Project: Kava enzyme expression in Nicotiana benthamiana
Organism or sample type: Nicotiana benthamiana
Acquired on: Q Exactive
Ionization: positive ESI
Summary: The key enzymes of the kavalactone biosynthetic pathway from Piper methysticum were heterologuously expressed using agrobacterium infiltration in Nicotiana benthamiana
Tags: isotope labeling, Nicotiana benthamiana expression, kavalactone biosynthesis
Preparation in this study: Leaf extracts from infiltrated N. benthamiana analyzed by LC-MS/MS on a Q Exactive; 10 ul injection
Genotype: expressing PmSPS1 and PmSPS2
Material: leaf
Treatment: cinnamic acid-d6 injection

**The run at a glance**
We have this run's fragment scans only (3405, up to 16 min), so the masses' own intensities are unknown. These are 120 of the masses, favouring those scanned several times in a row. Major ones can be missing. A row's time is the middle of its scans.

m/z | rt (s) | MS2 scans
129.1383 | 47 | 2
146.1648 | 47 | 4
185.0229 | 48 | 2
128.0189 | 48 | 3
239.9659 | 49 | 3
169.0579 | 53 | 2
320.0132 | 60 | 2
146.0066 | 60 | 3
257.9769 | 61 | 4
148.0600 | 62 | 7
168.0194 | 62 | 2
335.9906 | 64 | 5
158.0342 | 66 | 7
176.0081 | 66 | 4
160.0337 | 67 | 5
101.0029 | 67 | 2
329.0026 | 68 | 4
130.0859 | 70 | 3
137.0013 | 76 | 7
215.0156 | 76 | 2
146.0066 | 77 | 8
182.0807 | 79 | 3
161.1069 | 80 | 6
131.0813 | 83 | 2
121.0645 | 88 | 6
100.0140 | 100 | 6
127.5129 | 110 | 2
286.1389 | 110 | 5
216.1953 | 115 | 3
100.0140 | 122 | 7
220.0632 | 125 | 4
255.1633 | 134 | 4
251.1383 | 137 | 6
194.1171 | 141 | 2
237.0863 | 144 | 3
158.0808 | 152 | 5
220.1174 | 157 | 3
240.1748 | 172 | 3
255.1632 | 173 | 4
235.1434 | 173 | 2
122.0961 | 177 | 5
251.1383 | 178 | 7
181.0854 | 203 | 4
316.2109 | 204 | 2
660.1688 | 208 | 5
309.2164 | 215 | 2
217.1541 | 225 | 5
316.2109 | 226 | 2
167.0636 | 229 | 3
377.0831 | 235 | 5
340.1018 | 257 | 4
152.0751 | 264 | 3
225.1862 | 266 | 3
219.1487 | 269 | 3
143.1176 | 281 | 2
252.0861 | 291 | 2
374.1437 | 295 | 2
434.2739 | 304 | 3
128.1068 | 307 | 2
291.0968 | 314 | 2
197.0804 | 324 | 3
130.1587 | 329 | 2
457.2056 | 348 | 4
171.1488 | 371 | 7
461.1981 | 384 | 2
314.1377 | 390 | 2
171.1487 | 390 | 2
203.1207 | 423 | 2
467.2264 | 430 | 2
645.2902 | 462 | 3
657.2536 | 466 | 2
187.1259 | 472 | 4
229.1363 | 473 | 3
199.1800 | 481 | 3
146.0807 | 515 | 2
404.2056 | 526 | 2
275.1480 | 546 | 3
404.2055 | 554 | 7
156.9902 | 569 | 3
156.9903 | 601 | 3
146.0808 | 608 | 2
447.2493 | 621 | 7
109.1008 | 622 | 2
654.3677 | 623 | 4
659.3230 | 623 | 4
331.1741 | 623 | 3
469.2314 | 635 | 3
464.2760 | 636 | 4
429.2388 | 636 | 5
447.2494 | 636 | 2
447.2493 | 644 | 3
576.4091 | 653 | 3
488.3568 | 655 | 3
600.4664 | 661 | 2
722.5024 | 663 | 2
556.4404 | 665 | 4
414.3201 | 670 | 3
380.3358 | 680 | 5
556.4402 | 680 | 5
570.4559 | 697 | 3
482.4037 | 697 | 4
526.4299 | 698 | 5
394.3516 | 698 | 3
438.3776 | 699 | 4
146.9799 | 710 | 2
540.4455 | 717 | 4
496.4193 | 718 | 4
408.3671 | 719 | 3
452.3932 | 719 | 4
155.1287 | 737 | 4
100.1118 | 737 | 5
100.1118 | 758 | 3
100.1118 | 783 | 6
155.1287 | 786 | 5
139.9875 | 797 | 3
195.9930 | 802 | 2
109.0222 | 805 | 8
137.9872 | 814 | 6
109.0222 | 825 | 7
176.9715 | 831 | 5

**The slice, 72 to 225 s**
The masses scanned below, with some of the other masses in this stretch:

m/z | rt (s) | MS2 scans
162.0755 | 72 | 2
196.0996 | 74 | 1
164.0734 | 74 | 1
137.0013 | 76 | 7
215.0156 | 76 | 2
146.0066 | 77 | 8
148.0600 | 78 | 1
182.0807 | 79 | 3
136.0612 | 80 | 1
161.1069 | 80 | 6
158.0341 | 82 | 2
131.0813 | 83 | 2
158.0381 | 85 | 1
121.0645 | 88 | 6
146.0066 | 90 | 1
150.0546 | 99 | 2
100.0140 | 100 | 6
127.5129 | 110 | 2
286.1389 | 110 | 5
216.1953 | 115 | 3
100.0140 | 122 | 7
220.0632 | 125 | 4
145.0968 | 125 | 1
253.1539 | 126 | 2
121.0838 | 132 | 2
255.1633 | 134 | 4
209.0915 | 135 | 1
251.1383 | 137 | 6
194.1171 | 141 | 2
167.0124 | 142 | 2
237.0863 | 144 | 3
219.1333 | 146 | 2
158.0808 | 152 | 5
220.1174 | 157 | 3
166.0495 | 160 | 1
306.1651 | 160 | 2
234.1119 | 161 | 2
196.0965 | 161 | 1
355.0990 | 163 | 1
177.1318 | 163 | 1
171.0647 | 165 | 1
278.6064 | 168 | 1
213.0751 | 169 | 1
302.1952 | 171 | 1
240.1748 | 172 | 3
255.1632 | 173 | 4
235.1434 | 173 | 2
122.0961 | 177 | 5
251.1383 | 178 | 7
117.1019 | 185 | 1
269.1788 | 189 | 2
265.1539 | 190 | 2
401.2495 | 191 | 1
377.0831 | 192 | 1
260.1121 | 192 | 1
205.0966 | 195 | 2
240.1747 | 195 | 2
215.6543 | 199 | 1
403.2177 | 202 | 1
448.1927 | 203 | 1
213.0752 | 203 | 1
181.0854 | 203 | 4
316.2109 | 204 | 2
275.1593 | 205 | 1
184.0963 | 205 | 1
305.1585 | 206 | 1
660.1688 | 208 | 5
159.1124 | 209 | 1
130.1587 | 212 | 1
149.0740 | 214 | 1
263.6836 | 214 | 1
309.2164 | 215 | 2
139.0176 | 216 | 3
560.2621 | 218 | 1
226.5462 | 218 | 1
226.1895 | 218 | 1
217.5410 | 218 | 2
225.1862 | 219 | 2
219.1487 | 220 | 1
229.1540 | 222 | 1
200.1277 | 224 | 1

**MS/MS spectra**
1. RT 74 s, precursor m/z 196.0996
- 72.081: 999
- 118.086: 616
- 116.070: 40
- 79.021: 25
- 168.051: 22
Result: Tentative formulas, best first: C7H18NO3S+, score 0.89. If C7H18NO3S+: fragment formulas: 118.086 C5H12NO2+, 116.070 C5H10NO2+, 72.081 C4H10N+. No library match.

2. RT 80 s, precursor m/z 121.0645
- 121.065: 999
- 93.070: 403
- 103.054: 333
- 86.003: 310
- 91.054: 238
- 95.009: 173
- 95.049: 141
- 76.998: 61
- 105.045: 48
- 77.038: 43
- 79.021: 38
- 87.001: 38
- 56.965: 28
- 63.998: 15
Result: Composition C8H9O+; not identified further.
Peaks:
  121.065 precursor
  103.054 C8H7+ (loss of H2O)
  95.049 C6H7O+ (loss of C2H2)
  93.070 C7H9+ (loss of CO)
  91.054 C7H7+ (loss of CH2O)
  77.038 C6H5+ (loss of C2H4O)

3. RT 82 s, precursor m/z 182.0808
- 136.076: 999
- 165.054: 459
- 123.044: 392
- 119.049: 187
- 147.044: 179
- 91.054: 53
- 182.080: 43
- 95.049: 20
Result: Putatively Tyrosine (C9H11NO3, [M+H]+): NC(Cc1ccc(O)cc1)C(=O)O Isomers are not excluded. Class: Organic acids and derivatives / Carboxylic acids and derivatives.
Peaks:
  182.080 precursor
  165.054 C9H9O3+ (loss of NH3)
  147.044 C9H7O2+ (loss of H2O + NH3)
  136.076 C8H10NO+ (loss of CH2O2)
  123.044 C7H7O2+ (loss of C2H5NO)
  119.049 C8H7O+ (loss of CH5NO2)
  95.049 C6H7O+ (loss of C3H5NO2)
  91.054 C7H7+ (loss of C2H5NO3)

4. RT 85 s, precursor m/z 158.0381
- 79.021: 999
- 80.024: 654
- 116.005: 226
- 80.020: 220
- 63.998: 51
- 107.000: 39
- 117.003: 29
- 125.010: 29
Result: By mass alone: 80.024 C3H2N3+. Tentative formulas, best first: C5H8N3OS+, score 0.25. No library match.

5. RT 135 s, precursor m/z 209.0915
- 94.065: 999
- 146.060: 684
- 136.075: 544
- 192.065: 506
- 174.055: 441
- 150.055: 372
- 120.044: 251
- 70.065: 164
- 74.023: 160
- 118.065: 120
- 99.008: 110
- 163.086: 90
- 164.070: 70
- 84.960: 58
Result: [M+H]+, C10H12N2O3, O=C(O)C(N)CC(=O)c1ccccc1N, Kynurenine [level 2]. (Organic oxygen compounds / Organooxygen compounds).
Peaks:
  192.065 C10H10NO3+ (loss of NH3)
  174.055 C10H8NO2+ (loss of H2O + NH3)
  164.070 C9H10NO2+ (loss of CH3NO)
  163.086 C9H11N2O+ (loss of CH2O2)
  150.055 C8H8NO2+ (loss of C2H5NO)
  146.060 C9H8NO+ (loss of CH5NO2)
  136.075 C8H10NO+ (piece *CC(=O)c1ccccc1N)
  120.044 C7H6NO+ (piece *C(=O)c1ccccc1N)
  118.065 C8H8N+ (loss of C2H5NO3)
  99.008 C4H3O3+
  94.065 C6H8N+ (piece *c1ccccc1N)
  74.023 C2H4NO2+

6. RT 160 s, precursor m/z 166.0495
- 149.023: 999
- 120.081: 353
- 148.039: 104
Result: Ion C8H8NO3+, likely [M+H]+ of C8H7NO3; structure open.
Structure candidates for C8H7NO3 [M+H]+, most likely first:
  4-carbamoylbenzoic acid, NC(=O)c1ccc(C(=O)O)cc1, p=0.13
  Phthalamic acid, NC(=O)c1ccccc1C(=O)O, p=0.10
  other, p=0.77
Peaks:
  149.023 C8H5O3+ (loss of NH3)
  148.039 C8H6NO2+ (loss of H2O)

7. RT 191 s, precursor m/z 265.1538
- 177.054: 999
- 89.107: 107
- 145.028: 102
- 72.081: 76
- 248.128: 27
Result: Neutral formula C14H20N2O3 ([M+H]+); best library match Feruloylputrescine, SMILES COc1cc(C=CC(=O)NCCCCN)ccc1O. A positional isomer or stereoisomer could give the same spectrum. Class: Cinnamic acids and derivatives.
Peaks:
  248.128 C14H18NO3+ (loss of NH3)
  177.054 C10H9O3+ feruloyl acylium
  145.028 C9H5O2+
  89.107 C4H13N2+ (piece *NCCCCN)
  72.081 C4H10N+ (piece *CCCCN)

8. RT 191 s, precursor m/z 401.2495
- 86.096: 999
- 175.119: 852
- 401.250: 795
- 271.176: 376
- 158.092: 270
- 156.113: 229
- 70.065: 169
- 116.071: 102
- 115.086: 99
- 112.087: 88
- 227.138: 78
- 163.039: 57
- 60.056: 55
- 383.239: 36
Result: Ion C17H33N6O5+, likely [M+H]+ of C17H32N6O5; structure open. Likely class: Polypeptides.
Peaks:
  401.250 precursor
  271.176 C12H23N4O3+
  227.138 C11H19N2O3+
  175.119 C6H15N4O2+
  163.039 C9H7O3+
  158.092 C6H12N3O2+
  156.113 C7H14N3O+
  116.071 C5H10NO2+
  115.086 C5H11N2O+
  112.087 C5H10N3+
  86.096 C5H12N+
  70.065 C4H8N+

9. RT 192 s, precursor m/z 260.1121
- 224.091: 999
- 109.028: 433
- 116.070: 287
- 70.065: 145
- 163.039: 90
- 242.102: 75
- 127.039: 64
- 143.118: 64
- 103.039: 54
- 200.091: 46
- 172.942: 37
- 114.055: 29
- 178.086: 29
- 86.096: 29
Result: Ion C11H18NO6+, likely [M+H]+ of C11H17NO6; structure open. Likely class: Carboxylic acids and derivatives.
Structure candidates for C11H17NO6 [M+H]+, most likely first:
  CC(O)(CC(=O)O)CC(=O)N1CCCC1C(=O)O (in silico), p=0.19
  other, p=0.81
Peaks:
  242.102 C11H16NO5+ (loss of H2O)
  224.091 C11H14NO4+ (loss of 2 H2O)
  200.091 C9H14NO4+ (loss of C2H4O2)
  163.039 C9H7O3+
  127.039 C6H7O3+
  116.070 C5H10NO2+
  109.028 C6H5O2+
  103.039 C4H7O3+
  70.065 C4H8N+

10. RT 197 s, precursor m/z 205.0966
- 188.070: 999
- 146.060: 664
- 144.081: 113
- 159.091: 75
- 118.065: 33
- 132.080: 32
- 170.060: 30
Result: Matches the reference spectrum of Tryptophan. Formula C11H12N2O2, ion [M+H]+, structure NC(Cc1c[nH]c2ccccc12)C(=O)O. Could also be O=C(O)CNCc1c[nH]c2ccccc12. Compound class: Indoles and derivatives.
Peaks:
  188.070 C11H10NO2+ (loss of NH3)
  170.060 C11H8NO+ (loss of H2O + NH3)
  159.091 C10H11N2+ (loss of CH2O2)
  146.060 C9H8NO+ (loss of C2H5NO)
  144.081 C10H10N+ (loss of CH3NO2)
  132.080 C9H10N+ (loss of C2H3NO2)
  118.065 C8H8N+ (loss of C3H5NO2)

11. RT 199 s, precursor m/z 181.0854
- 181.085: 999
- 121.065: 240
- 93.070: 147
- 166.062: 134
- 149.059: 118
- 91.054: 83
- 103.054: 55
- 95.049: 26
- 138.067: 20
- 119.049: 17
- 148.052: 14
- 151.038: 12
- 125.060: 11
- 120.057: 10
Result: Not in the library, but it fragments like 2,5-Dimethylresorcinol (Cc1cc(O)c(C)c(O)c1) offset by +42.0106 = +C2H2O. So [M+H]+ of C10H12O3. Treat the relationship as a lead only.
Peaks:
  181.085 precursor
  166.062 C9H10O3+•
  121.065 C8H9O+ (loss of C2H4O2)
  119.049 C8H7O+ (loss of C2H6O2)
  95.049 C6H7O+ (loss of C4H6O2)
  93.070 C7H9+ (loss of C3H4O3)
  91.054 C7H7+ (loss of C3H6O3)

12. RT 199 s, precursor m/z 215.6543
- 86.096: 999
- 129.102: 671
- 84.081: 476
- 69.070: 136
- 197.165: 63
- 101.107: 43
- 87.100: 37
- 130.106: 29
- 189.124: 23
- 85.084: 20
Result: Formula: undetermined. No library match.

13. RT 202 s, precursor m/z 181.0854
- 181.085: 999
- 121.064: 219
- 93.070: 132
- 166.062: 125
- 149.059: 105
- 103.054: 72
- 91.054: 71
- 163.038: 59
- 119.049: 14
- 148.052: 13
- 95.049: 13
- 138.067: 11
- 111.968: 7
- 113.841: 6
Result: Composition C10H13O3+; not identified further.
Structure candidates for C10H14O4 [M+H-H2O]+, most likely first:
  1-(4-hydroxy-3,5-dimethoxyphenyl)ethanol, COc1cc(C(C)O)cc(OC)c1O, p=0.18
  4-(2-hydroxyethyl)-2,6-dimethoxyphenol, COc1cc(CCO)cc(OC)c1O, p=0.04
  other, p=0.78
Peaks:
  181.085 precursor
  166.062 C9H10O3+•
  149.059 C9H9O2+ (loss of CH4O)
  121.064 C8H9O+ (loss of C2H4O2)
  119.049 C8H7O+ (loss of C2H6O2)
  103.054 C8H7+ (loss of C2H6O3)
  95.049 C6H7O+ (loss of C4H6O2)
  93.070 C7H9+ (loss of C3H4O3)
  91.054 C7H7+ (loss of C3H6O3)

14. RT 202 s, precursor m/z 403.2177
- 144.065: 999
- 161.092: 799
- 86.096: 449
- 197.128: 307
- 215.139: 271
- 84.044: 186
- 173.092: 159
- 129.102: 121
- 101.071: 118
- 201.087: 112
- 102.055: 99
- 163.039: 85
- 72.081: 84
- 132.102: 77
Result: Ion C17H31N4O7+, likely [M+H]+ of C17H30N4O7; structure open.
Peaks:
  215.139 C10H19N2O3+
  201.087 C8H13N2O4+
  197.128 C10H17N2O2+
  173.092 C7H13N2O3+
  163.039 C9H7O3+
  161.092 C6H13N2O3+
  144.065 C6H10NO3+
  132.102 C6H14NO2+
  129.102 C6H13N2O+
  102.055 C4H8NO2+
  101.071 C4H9N2O+
  86.096 C5H12N+
  84.044 C4H6NO+
  72.081 C4H10N+

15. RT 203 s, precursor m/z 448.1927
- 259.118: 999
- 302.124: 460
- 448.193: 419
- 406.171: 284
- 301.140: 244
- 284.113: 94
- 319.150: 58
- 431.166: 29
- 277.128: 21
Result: [M+H]+ of C19H25N7O6; best candidate, uncertain: NC1=NC2NCC(CNc3ccc(C(=O)NC(CCC(=O)O)C(=O)O)cc3)NC2C(=O)N1. Likely class: Carboxylic acids and derivatives.
Structure candidates for C19H25N7O6 [M+H]+, most likely first:
  NC1=NC2NCC(CNc3ccc(C(=O)NC(CCC(=O)O)C(=O)O)cc3)NC2C(=O)N1, p=0.60
  other, p=0.40
Peaks:
  448.193 precursor
  406.171 C18H24N5O6+ (loss of CH2N2)
  319.150 C14H19N6O3+
  302.124 C14H16N5O3+
  259.118 C13H15N4O2+

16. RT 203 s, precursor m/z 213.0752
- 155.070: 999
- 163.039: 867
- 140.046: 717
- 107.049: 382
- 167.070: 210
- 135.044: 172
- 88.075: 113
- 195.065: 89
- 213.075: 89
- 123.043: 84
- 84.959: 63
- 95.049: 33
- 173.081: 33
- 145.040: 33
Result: Tentatively Danielone, COc1cc(C(=O)CO)cc(OC)c1O or a related isomer (C10H12O5, [M+H]+). Likely class: Organooxygen compounds.
Structure candidates for C10H12O5 [M+H]+, most likely first:
  Danielone, COc1cc(C(=O)CO)cc(OC)c1O, p=0.44
  other, p=0.56
Peaks:
  213.075 precursor
  195.065 C10H11O4+ (loss of H2O)
  167.070 C9H11O3+ (loss of CH2O2)
  163.039 C9H7O3+
  155.070 C8H11O3+ (loss of C2H2O2)
  140.046 C7H8O3+•
  135.044 C8H7O2+ (loss of C2H6O3)
  123.043 C7H7O2+ (loss of C3H6O3)
  107.049 C7H7O+

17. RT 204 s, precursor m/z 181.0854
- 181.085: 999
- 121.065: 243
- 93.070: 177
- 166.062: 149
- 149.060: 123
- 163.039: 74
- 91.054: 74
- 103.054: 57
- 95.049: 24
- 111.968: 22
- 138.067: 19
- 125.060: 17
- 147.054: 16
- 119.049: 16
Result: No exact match. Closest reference: IsoFerulic acid, COc1ccc(C=CC(=O)O)cc1O ([M+H-H2O]+ 177.0546), shifted by +4.0313 (+H4). Ion formula C10H13O3+. Treat the relationship as a lead only.
Peaks:
  181.085 precursor
  166.062 C9H10O3+•
  149.060 C9H9O2+ (loss of CH4O)
  121.065 C8H9O+ (loss of C2H4O2)
  119.049 C8H7O+ (loss of C2H6O2)
  103.054 C8H7+ (loss of C2H6O3)
  93.070 C7H9+ (loss of C3H4O3)
  91.054 C7H7+ (loss of C3H6O3)

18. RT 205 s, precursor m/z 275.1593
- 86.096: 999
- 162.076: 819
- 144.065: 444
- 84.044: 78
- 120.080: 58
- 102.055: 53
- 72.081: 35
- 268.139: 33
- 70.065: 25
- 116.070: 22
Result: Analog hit: Leu-Glu | CC(C)CC(N)C(=O)NC(CCC(=O)O)C(=O)O | [M+H]+ | delta +14.0157 | +CH2. So [M+H]+ of C12H22N2O5. Most simply one more CH2 (methylated form or homolog), position undetermined. The link is tentative.
Peaks:
  162.076 C6H12NO4+
  144.065 C6H10NO3+
  116.070 C5H10NO2+
  102.055 C4H8NO2+
  86.096 C5H12N+
  84.044 C4H6NO+
  72.081 C4H10N+
  70.065 C4H8N+

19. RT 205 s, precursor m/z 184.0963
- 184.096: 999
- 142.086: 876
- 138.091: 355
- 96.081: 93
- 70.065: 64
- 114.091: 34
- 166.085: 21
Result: Ion C9H14NO3+, likely [M+H]+ of C9H13NO3; structure open.
Peaks:
  184.096 precursor
  142.086 C7H12NO2+ (loss of C2H2O)
  138.091 C8H12NO+ (loss of CH2O2)
  96.081 C6H10N+ (loss of C3H4O3)
  70.065 C4H8N+

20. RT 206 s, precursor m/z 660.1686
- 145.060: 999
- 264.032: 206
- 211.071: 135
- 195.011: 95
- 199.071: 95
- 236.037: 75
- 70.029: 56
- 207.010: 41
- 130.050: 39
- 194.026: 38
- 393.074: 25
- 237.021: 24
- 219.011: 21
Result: Composition C26H34N3O15S+; not identified further. Likely class: Carboxylic acids and derivatives.
Peaks:
  264.032 C12H10NO4S+
  236.037 C11H10NO3S+
  211.071 C9H11N2O4+
  207.010 C10H7O3S+
  199.071 C8H11N2O4+
  195.011 C9H7O3S+
  145.060 C5H9N2O3+
  70.029 C3H4NO+

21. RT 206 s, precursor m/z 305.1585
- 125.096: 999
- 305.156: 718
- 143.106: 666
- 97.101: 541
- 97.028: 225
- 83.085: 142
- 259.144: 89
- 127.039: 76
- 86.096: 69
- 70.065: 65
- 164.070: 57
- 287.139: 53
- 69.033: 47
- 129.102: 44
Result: Precursor loses C6H10O5 to 143.106, C6H12O6 to 125.096. Tentative formulas, best first: C14H25O7+, score 0.57. The first would be C14H24O7 as [M+H]+. If C14H25O7+: peaks explained: 143.106 C8H15O2+, 127.039 C6H7O3+, 125.096 C8H13O+, 97.101 C7H13+, 97.028 C5H5O2+, 83.085 C6H11+, 69.033 C4H5O+. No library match.

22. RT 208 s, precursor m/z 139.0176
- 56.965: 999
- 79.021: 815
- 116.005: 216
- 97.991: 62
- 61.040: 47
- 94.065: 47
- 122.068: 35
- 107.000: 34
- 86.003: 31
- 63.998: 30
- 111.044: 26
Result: Likely calcium adduct ion: CaC4H7N2O+.

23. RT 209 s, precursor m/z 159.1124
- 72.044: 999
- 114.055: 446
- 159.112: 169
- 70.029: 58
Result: [M+H]+ of C7H14N2O2; best candidate, uncertain: N,N-dimethylmorpholine-4-carboxamide, CN(C)C(=O)N1CCOCC1. Likely class: Oxazinanes.
Structure candidates for C7H14N2O2 [M+H]+, most likely first:
  N,N-dimethylmorpholine-4-carboxamide, CN(C)C(=O)N1CCOCC1, p=0.63
  other, p=0.37
Peaks:
  159.112 precursor
  114.055 C5H8NO2+ (loss of C2H7N)
  72.044 C3H6NO+ (loss of C4H9NO)
  70.029 C3H4NO+ (loss of C4H11NO)

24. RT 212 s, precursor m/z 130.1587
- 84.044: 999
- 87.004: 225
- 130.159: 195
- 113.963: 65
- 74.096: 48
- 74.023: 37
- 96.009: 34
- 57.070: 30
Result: Composition C8H20N+; not identified further. Much of the strong signal is not assigned to this ion.

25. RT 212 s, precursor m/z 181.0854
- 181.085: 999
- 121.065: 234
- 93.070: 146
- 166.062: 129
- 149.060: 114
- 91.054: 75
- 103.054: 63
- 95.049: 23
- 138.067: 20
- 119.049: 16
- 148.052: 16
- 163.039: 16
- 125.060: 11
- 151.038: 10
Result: Composition C10H13O3+; not identified further.
Structure candidates for C10H14O4 [M+H-H2O]+, most likely first:
  1-(4-hydroxy-3,5-dimethoxyphenyl)ethanol, COc1cc(C(C)O)cc(OC)c1O, p=0.18
  4-(2-hydroxyethyl)-2,6-dimethoxyphenol, COc1cc(CCO)cc(OC)c1O, p=0.04
  other, p=0.78
Peaks:
  181.085 precursor
  166.062 C9H10O3+•
  151.038 C8H7O3+ (loss of C2H6)
  149.060 C9H9O2+ (loss of CH4O)
  125.060 C7H9O2+ (loss of C3H4O)
  121.065 C8H9O+ (loss of C2H4O2)
  119.049 C8H7O+ (loss of C2H6O2)
  103.054 C8H7+ (loss of C2H6O3)
  95.049 C6H7O+ (loss of C4H6O2)
  93.070 C7H9+ (loss of C3H4O3)
  91.054 C7H7+ (loss of C3H6O3)

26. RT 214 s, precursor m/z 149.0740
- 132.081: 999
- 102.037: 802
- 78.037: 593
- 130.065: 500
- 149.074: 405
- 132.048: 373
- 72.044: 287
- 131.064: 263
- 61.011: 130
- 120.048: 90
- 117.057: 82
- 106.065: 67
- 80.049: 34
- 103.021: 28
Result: Composition C5H13N2OS+; not identified further.
Peaks:
  149.074 precursor
  132.048 C5H10NOS+ (loss of NH3)
  131.064 C5H11N2S+ (loss of H2O)
  120.048 C4H10NOS+ (loss of CH3N)
  102.037 C4H8NS+ (loss of CH5NO)
  78.037 C2H8NS+ (loss of C3H5NO)
  72.044 C3H6NO+ (loss of C2H7NS)
  61.011 C2H5S+ (loss of C3H8N2O)

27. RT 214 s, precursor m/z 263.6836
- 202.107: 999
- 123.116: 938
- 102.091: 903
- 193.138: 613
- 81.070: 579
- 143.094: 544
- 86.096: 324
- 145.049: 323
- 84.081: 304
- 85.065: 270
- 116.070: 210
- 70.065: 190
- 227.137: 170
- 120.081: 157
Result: Formula: undetermined. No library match.

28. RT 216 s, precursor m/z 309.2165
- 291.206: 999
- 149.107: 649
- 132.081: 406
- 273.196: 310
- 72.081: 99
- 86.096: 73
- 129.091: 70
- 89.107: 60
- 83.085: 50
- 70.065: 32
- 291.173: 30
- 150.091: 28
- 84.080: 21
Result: Ion C17H29N2O3+, likely [M+H]+ of C17H28N2O3; structure open. Likely class: Pyridines and derivatives.
Peaks:
  291.206 C17H27N2O2+ (loss of H2O)
  273.196 C17H25N2O+ (loss of 2 H2O)
  149.107 C9H13N2+
  132.081 C9H10N+
  129.091 C7H13O2+
  89.107 C4H13N2+
  86.096 C5H12N+
  83.085 C6H11+
  72.081 C4H10N+

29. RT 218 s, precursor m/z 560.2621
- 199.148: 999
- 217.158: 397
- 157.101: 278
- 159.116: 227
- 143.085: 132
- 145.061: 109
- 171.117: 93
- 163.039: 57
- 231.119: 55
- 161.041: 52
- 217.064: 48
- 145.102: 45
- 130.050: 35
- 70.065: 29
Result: Tentative composition C25H42N3O9S+.
Peaks:
  231.119 C15H19S+
  217.158 C15H21O+
  199.148 C15H19+
  171.117 C13H15+
  163.039 C9H7O3+
  161.041 C10H9S+
  159.116 C12H15+
  157.101 C12H13+
  145.102 C11H13+
  145.061 C5H9N2O3+
  143.085 C11H11+

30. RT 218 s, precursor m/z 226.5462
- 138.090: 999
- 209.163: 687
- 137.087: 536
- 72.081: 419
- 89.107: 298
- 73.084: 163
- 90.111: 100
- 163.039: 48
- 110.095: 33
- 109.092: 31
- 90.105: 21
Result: Formula: undetermined. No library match.

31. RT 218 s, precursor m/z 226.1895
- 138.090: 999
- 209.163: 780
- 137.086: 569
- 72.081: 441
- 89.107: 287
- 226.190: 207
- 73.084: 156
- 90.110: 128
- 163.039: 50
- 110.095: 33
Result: Precursor loses NH3 to 209.163. By mass alone: 89.107 C4H13N2+, 72.081 C4H10N+. Formula: undetermined. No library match.

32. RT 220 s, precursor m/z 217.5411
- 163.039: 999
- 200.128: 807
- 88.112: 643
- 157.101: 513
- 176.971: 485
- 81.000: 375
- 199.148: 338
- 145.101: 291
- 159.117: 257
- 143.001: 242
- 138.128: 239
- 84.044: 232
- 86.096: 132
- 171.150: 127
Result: Formula: undetermined. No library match.

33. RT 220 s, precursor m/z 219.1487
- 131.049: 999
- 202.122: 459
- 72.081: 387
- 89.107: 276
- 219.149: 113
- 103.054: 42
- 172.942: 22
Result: [M+H]+ of C13H18N2O; probably Cinnamoyl putrescin, NCCCCNC(=O)C=Cc1ccccc1 or a near isomer. Likely class: Cinnamic acids and derivatives.
Structure candidates for C13H18N2O [M+H]+, most likely first:
  Cinnamoyl putrescin, NCCCCNC(=O)C=Cc1ccccc1, p=0.34
  other, p=0.66
Peaks:
  219.149 precursor
  202.122 C13H16NO+ (loss of NH3)
  131.049 C9H7O+ (loss of C4H12N2)
  103.054 C8H7+
  89.107 C4H13N2+
  72.081 C4H10N+

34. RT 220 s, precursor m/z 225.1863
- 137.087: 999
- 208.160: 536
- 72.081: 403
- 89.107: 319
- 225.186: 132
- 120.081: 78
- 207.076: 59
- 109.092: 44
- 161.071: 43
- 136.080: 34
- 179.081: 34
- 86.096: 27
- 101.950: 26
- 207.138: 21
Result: Precursor loses NH3 to 208.160. Formula: undetermined. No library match.

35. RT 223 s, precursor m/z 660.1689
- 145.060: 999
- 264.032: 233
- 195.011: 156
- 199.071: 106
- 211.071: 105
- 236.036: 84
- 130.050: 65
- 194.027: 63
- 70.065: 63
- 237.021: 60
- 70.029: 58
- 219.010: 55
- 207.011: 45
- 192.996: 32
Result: Composition C26H34N3O15S+; not identified further. Likely class: Carboxylic acids and derivatives.
Peaks:
  264.032 C12H10NO4S+
  237.021 C11H9O4S+
  219.010 C11H7O3S+
  211.071 C9H11N2O4+
  207.011 C10H7O3S+
  199.071 C8H11N2O4+
  195.011 C9H7O3S+
  194.027 C9H8NO2S+
  145.060 C5H9N2O3+
  130.050 C5H8NO3+
  70.065 C4H8N+
  70.029 C3H4NO+

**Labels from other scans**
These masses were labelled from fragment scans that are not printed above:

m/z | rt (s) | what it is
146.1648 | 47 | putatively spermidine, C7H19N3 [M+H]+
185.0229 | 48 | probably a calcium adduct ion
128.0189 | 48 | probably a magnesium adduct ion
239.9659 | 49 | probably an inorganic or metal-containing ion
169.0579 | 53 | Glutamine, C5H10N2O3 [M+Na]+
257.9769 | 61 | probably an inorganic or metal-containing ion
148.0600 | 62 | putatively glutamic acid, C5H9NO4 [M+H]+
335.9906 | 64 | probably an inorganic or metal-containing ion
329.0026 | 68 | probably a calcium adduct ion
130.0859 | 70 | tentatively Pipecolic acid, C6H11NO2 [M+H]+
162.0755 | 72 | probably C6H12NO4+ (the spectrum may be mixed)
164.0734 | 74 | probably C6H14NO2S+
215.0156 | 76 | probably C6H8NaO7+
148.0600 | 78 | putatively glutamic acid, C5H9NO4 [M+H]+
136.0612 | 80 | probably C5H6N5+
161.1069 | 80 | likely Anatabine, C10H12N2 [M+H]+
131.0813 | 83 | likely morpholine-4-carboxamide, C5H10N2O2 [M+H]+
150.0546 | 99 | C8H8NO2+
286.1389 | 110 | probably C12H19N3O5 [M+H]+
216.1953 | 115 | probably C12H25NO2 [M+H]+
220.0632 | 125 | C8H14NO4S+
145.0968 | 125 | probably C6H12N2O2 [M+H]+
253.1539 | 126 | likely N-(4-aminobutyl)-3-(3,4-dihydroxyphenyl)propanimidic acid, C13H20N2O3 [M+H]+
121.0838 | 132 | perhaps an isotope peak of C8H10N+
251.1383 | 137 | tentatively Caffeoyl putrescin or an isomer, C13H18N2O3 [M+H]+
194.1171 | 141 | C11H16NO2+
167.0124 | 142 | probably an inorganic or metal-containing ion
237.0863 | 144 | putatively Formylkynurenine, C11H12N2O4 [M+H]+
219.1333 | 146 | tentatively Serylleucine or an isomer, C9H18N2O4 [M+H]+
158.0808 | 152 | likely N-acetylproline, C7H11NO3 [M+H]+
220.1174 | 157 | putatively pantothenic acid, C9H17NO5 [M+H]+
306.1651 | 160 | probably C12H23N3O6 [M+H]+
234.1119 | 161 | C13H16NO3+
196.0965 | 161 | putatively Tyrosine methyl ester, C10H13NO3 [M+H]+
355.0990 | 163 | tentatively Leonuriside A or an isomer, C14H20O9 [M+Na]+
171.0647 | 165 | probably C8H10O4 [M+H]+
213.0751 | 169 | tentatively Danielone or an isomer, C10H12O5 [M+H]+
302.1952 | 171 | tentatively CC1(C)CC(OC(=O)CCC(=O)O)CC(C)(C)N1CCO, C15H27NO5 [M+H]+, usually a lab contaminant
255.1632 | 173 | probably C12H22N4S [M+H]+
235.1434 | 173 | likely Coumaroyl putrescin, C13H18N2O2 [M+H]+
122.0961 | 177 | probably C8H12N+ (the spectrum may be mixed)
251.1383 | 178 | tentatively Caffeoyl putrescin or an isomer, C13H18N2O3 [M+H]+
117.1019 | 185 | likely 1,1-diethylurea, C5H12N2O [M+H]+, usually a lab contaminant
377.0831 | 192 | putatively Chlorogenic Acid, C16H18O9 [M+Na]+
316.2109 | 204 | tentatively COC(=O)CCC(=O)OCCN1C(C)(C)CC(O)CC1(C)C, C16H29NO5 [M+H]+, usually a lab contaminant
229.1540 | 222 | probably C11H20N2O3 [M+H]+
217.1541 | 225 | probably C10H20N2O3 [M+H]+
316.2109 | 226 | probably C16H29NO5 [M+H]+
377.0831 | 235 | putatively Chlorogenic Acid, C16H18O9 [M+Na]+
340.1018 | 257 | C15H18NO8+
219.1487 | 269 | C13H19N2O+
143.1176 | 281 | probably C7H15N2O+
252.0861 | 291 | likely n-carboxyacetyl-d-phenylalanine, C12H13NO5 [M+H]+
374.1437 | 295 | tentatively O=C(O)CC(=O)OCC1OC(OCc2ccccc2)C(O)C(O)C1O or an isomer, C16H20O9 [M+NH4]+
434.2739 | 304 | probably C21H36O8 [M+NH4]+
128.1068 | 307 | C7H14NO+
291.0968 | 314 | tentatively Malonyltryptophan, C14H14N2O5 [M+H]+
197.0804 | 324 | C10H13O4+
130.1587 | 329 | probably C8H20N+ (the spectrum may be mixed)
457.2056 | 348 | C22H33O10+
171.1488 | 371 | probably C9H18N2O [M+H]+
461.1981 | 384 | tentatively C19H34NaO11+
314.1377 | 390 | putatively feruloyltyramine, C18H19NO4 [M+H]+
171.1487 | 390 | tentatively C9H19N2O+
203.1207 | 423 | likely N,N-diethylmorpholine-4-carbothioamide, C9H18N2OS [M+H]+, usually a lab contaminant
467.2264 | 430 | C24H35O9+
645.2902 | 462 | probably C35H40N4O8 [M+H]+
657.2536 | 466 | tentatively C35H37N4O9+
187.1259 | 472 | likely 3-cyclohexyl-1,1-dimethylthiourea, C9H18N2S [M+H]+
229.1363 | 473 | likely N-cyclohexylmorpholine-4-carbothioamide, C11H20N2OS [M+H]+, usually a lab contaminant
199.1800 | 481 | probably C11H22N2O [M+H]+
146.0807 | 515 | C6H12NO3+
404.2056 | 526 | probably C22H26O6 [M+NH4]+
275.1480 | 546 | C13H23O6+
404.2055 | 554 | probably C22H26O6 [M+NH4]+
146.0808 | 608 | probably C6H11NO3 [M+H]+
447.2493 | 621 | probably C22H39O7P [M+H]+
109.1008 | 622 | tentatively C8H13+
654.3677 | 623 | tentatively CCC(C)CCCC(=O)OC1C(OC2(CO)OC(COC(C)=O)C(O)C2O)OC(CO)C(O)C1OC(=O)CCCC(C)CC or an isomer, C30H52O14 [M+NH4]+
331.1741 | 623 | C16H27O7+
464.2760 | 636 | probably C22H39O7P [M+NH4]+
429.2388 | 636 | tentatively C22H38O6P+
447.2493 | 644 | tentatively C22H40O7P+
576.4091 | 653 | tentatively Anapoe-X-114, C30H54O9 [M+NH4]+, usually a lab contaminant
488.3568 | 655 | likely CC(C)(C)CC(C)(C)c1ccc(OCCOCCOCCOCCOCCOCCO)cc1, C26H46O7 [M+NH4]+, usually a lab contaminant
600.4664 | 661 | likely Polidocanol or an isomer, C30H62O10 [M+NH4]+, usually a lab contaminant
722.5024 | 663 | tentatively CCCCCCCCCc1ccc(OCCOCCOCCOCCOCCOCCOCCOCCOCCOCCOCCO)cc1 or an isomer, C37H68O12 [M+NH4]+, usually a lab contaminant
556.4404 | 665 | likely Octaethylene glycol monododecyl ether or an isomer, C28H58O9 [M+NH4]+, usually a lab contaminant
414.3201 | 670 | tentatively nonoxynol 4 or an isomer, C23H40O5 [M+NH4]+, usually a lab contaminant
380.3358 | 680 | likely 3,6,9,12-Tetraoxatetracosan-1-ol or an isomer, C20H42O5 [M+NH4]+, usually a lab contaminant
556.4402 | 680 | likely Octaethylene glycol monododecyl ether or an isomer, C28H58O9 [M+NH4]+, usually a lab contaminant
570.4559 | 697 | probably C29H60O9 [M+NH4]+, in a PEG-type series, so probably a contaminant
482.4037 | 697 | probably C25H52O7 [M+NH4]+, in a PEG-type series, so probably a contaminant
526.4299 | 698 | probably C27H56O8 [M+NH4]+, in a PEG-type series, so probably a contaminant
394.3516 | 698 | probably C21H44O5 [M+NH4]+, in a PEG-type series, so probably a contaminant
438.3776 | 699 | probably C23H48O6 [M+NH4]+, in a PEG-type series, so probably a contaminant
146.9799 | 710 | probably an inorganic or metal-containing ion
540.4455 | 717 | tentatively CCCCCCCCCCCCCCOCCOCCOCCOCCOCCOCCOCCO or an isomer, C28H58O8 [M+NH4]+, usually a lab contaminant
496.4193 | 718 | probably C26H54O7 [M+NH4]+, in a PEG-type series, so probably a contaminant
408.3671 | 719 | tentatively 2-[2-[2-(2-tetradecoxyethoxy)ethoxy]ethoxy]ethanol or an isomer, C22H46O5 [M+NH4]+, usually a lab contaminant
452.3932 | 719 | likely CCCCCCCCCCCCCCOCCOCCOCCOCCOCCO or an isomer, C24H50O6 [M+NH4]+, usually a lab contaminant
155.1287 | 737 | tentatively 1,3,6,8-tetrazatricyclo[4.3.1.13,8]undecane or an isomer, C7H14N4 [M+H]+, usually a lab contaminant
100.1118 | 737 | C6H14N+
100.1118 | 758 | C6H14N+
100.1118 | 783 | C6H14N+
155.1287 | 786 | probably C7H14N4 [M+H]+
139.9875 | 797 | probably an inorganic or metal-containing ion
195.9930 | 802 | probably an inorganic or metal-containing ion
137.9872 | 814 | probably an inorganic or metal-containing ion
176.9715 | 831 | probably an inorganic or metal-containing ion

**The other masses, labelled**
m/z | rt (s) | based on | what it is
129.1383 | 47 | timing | probably [M+H-NH3]+ of the molecule that gives 146.1648 (putatively spermidine)
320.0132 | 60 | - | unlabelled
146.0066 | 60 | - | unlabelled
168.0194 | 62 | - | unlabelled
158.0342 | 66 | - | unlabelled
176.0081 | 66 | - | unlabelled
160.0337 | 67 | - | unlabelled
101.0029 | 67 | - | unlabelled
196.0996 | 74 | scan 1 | unlabelled
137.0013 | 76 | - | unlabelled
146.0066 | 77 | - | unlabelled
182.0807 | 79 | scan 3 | putatively Tyrosine, C9H11NO3 [M+H]+
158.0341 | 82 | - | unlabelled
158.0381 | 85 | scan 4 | unlabelled
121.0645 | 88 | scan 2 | C8H9O+
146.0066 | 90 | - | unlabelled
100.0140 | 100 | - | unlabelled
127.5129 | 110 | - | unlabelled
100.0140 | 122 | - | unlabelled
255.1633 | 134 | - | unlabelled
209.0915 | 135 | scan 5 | putatively Kynurenine, C10H12N2O3 [M+H]+
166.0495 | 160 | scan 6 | probably C8H7NO3 [M+H]+
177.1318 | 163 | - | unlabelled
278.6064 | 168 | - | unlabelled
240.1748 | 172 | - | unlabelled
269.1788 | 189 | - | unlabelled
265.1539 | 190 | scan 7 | putatively Feruloylputrescine, C14H20N2O3 [M+H]+
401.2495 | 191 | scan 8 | probably C17H32N6O5 [M+H]+
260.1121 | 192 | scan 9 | probably C11H17NO6 [M+H]+
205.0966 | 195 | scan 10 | putatively Tryptophan or an isomer, C11H12N2O2 [M+H]+
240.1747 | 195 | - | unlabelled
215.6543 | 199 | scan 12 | unlabelled
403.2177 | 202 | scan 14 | probably C17H30N4O7 [M+H]+
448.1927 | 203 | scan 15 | tentatively NC1=NC2NCC(CNc3ccc(C(=O)NC(CCC(=O)O)C(=O)O)cc3)NC2C(=O)N1, C19H25N7O6 [M+H]+
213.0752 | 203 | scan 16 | tentatively Danielone or an isomer, C10H12O5 [M+H]+
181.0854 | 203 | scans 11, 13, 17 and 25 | probably C10H12O3 [M+H]+
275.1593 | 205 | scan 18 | probably C12H22N2O5 [M+H]+
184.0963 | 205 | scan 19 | probably C9H13NO3 [M+H]+
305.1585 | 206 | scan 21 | unlabelled
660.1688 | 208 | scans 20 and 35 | C26H34N3O15S+
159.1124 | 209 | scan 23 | tentatively N,N-dimethylmorpholine-4-carboxamide, C7H14N2O2 [M+H]+
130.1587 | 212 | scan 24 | probably C8H20N+ (the spectrum may be mixed)
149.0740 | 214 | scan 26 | C5H13N2OS+
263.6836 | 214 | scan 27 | unlabelled
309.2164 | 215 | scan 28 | probably C17H28N2O3 [M+H]+
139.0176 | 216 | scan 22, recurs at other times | probably a calcium adduct ion (perhaps background, or a peak's tail)
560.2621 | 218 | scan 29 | tentatively C25H42N3O9S+
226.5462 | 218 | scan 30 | unlabelled
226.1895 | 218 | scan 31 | unlabelled
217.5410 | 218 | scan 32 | unlabelled
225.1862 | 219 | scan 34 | unlabelled
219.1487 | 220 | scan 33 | likely Cinnamoyl putrescin or an isomer, C13H18N2O [M+H]+
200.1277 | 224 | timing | probably [M+H-NH3]+ of the molecule that gives 217.1541 (C10H20N2O3)
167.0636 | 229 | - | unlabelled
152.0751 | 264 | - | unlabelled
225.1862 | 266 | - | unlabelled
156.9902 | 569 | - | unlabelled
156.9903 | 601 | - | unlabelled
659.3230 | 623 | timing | probably [M+Na]+ of the molecule that gives 654.3677 (C30H52O14)
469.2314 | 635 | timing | probably [M+Na]+ of the molecule that gives 464.2760 (C22H39O7P)
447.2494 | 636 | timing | probably [M+H]+ of the molecule that gives 464.2760 (C22H39O7P)
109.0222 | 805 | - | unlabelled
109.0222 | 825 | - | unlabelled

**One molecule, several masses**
- At 47 s, 2 masses probably come from one molecule, putatively spermidine (C7H19N3): 146.1648 [M+H]+ and 129.1383 [M+H-NH3]+.
- At 225 s, 2 masses probably come from one molecule, C10H20N2O3: 217.1541 [M+H]+ and 200.1277 [M+H-NH3]+.
- At 623 s, 2 masses probably come from one molecule, tentatively CCC(C)CCCC(=O)OC1C(OC2(CO)OC(COC(C)=O)C(O)C2O)OC(CO)C(O)C1OC(=O)CCCC(C)CC or an isomer (C30H52O14): 654.3677 [M+NH4]+ and 659.3230 [M+Na]+.
- At 636 s, 3 masses probably come from one molecule, C22H39O7P: 464.2760 [M+NH4]+, 447.2494 [M+H]+ and 469.2314 [M+Na]+.